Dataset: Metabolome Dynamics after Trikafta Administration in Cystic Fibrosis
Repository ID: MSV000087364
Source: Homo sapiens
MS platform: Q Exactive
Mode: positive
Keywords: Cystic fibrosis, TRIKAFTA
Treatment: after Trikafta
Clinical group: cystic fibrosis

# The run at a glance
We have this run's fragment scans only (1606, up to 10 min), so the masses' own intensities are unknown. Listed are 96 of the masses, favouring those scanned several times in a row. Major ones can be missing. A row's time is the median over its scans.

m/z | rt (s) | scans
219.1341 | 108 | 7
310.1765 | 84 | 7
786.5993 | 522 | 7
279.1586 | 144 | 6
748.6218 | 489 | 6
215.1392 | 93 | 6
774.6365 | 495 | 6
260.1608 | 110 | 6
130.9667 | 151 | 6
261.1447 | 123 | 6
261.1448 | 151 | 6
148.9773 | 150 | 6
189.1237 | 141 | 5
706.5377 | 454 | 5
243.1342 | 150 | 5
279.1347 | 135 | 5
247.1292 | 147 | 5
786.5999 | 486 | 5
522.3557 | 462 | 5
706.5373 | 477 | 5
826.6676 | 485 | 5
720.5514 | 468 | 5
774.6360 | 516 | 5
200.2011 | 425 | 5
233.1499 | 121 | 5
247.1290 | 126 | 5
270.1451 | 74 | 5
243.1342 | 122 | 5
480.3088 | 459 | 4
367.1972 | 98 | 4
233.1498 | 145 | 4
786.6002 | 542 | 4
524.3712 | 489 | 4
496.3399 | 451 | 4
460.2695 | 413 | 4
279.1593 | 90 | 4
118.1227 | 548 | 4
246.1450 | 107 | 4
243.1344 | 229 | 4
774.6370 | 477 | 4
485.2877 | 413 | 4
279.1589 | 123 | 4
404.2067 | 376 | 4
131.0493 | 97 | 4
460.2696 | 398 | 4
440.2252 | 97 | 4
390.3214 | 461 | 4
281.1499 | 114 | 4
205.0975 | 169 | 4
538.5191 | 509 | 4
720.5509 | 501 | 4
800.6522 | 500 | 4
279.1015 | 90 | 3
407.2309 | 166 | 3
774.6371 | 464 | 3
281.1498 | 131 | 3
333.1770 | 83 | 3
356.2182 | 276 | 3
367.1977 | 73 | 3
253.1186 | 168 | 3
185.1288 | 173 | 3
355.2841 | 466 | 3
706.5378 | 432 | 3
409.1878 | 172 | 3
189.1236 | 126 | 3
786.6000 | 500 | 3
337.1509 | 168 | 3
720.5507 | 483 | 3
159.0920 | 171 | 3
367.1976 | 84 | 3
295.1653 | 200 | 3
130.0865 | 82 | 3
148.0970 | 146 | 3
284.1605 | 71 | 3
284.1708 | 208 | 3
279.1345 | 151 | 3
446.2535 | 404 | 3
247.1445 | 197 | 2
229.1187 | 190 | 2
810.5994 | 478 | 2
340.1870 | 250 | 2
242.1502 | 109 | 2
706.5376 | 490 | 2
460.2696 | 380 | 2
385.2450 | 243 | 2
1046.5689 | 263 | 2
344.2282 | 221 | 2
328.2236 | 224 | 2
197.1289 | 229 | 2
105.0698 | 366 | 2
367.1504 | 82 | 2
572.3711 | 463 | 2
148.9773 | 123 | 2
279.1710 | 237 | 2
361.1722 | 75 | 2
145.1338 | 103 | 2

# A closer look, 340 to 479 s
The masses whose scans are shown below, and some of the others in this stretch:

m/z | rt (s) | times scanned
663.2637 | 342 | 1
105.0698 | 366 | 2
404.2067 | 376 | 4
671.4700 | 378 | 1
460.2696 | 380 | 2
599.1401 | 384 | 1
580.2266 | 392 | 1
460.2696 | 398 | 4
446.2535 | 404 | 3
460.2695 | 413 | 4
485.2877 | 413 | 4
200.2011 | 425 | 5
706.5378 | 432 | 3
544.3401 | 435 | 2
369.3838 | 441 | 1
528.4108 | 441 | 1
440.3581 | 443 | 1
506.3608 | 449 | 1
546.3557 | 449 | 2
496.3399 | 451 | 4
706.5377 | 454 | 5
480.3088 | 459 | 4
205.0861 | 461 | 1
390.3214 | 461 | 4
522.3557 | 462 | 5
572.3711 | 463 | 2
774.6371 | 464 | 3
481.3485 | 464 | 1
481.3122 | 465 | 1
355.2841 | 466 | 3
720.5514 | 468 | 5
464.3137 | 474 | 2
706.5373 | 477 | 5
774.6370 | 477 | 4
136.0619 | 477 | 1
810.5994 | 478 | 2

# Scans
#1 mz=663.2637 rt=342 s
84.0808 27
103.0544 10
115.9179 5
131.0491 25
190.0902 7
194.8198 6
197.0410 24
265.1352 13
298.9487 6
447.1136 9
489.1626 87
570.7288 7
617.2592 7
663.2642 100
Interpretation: Fragments with one fitting formula: 103.0544 C8H7+, 84.0808 C5H10N+. Possible markers: 84.0808 (lysine or pipecolate immonium).

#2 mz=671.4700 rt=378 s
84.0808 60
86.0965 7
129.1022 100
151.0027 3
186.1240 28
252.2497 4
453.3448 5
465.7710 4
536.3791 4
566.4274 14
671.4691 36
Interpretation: C33H63N6O8+; most likely C33H62N6O8 as [M+H]+. No structure assigned. Likely class: Polypeptides.
Peak formulas, by exact mass:
- 84.0808 = C5H10N+
- 86.0965 = C5H12N+
- 129.1022 = C6H13N2O+
- 186.1240 = C8H16N3O2+
- 536.3791 = C28H50N5O5+
- 566.4274 = C30H56N5O5+
- 671.4691 = C33H63N6O8+ (precursor)

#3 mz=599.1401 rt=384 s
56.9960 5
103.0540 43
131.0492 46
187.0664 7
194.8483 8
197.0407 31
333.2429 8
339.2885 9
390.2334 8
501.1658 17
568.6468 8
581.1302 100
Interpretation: Losses from the precursor: H2O to 581.1302. Fragments with one fitting formula: 103.0540 C8H7+.

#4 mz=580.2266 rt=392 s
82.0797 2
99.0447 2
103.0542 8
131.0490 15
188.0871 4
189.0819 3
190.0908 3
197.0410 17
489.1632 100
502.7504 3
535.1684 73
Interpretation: Losses from the precursor: C2H7N to 535.1684, C3H9NO2 to 489.1632. Fragments with one fitting formula: 103.0542 C8H7+.

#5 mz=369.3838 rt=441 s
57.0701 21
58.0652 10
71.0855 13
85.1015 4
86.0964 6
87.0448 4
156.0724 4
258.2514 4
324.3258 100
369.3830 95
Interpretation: [M+H]+ of C23H48N2O; probably Stearamidopropyl dimethylamine, CCCCCCCCCCCCCCCCCC(=O)NCCCN(C)C or a near isomer. Likely class: Fatty Acyls.
Peak formulas, by exact mass:
- 57.0701 = C4H9+
- 58.0652 = C3H8N+
- 71.0855 = C5H11+
- 86.0964 = C5H12N+
- 324.3258 = C21H42NO+
- 369.3830 = C23H49N2O+ (precursor)

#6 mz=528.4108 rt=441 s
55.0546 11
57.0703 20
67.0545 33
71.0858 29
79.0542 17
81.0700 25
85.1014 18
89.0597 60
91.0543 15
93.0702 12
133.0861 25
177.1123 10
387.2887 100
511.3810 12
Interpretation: Composition C26H58NO9+; not identified further. Likely class: Organooxygen compounds. This scan alone may not settle the call.
Peak formulas, by exact mass:
- 55.0546 = C4H7+
- 57.0703 = C4H9+
- 67.0545 = C5H7+
- 71.0858 = C5H11+
- 79.0542 = C6H7+
- 81.0700 = C6H9+
- 85.1014 = C6H13+
- 89.0597 = C4H9O2+
- 91.0543 = C7H7+
- 93.0702 = C7H9+
- 133.0861 = C6H13O3+
- 177.1123 = C8H17O4+

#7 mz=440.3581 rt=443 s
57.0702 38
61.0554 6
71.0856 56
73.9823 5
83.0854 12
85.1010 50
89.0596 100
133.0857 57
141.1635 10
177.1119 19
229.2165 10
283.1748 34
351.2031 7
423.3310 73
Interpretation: [M+NH4]+ of C22H46O7; a weak lead is CCCCCCCCCCOCCOCCOCCOCCOCCOCCO or something close to it. Likely class: Organooxygen compounds.
Peak formulas, by exact mass:
- 57.0702 = C4H9+
- 71.0856 = C5H11+
- 83.0854 = C6H11+
- 85.1010 = C6H13+
- 89.0596 = C4H9O2+
- 133.0857 = C6H13O3+
- 141.1635 = C10H21+
- 177.1119 = C8H17O4+
- 229.2165 = C14H29O2+
- 283.1748 = C12H27O7+
- 423.3310 = C22H47O7+

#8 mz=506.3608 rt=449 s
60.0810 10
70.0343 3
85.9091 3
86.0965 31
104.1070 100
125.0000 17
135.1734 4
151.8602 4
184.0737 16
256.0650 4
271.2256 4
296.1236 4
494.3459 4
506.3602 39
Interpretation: C26H53NO6P+; most likely C26H52NO6P as [M+H]+. No structure assigned. Likely class: Glycerophospholipids.
Peak formulas, by exact mass:
- 60.0810 = C3H10N+
- 86.0965 = C5H12N+
- 104.1070 = C5H14NO+
- 125.0000 = C2H6O4P+
- 184.0737 = C5H15NO4P+
- 506.3602 = C26H53NO6P+ (precursor)

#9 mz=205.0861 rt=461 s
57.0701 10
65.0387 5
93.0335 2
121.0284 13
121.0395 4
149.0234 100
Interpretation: [M+H-H2O]+ of C12H14O4; best candidate, uncertain: Monobutyl phthalate, CCCCOC(=O)c1ccccc1C(=O)O. Likely class: Benzene and substituted derivatives.
Chance of each structure for C12H14O4 [M+H-H2O]+:
- Monobutyl phthalate, CCCCOC(=O)c1ccccc1C(=O)O 0.70
- not listed 0.30
Peak formulas, by exact mass:
- 57.0701 = C4H9+
- 65.0387 = C5H5+
- 121.0284 = C7H5O2+
- 149.0234 = C8H5O3+

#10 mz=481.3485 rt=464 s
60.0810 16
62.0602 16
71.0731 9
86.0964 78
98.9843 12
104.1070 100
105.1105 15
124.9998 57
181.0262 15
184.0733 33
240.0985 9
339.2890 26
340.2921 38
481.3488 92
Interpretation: C24H51NO6P+; most likely C24H50NO6P as [M+H]+. No structure assigned. Likely class: Glycerophospholipids. What was isolated is the M+1 isotope of that ion.

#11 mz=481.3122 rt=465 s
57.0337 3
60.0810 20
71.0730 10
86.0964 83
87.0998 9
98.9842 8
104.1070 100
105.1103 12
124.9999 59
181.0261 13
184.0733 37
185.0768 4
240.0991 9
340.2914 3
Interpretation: Tentatively the lipid LPC 15:1 (C23H46NO7P, [M+H]+). What was isolated is the M+1 isotope of that ion.

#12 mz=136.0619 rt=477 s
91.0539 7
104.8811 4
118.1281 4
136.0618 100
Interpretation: Composition C5H6N5+; not identified further.

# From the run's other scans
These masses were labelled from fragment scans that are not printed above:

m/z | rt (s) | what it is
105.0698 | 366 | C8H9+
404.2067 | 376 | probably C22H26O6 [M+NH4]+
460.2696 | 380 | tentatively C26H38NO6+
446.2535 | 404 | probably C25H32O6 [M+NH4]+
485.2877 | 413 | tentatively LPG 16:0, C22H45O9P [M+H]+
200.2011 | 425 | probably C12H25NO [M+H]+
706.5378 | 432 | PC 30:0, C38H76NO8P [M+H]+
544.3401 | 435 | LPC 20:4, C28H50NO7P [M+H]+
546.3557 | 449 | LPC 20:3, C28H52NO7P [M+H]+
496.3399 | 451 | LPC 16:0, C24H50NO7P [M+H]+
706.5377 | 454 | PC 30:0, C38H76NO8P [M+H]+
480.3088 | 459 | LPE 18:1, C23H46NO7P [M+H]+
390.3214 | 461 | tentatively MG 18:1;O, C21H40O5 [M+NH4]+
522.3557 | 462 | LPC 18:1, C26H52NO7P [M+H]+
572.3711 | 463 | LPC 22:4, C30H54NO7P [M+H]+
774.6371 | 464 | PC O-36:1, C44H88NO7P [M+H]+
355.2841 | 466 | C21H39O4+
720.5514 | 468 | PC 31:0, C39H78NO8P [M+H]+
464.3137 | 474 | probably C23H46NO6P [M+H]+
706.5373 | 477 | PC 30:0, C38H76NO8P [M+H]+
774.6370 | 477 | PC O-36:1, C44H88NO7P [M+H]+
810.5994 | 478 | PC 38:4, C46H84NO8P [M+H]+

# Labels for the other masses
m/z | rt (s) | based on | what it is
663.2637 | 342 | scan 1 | unknown
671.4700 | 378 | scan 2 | probably C33H62N6O8 [M+H]+
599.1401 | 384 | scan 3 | unknown
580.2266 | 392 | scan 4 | unknown
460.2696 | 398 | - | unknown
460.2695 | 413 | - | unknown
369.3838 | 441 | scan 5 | likely Stearamidopropyl dimethylamine or an isomer, C23H48N2O [M+H]+, usually a lab contaminant
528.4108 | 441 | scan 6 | probably C26H58NO9+
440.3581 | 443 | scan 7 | tentatively CCCCCCCCCCOCCOCCOCCOCCOCCOCCO or an isomer, C22H46O7 [M+NH4]+, usually a lab contaminant
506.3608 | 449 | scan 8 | probably C26H52NO6P [M+H]+
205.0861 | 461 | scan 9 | tentatively Monobutyl phthalate, C12H14O4 [M+H-H2O]+, usually a lab contaminant
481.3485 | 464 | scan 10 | perhaps an isotope peak of C24H51NO6P+
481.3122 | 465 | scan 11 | perhaps an isotope peak of C23H47NO7P+
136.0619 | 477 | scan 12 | probably C5H6N5+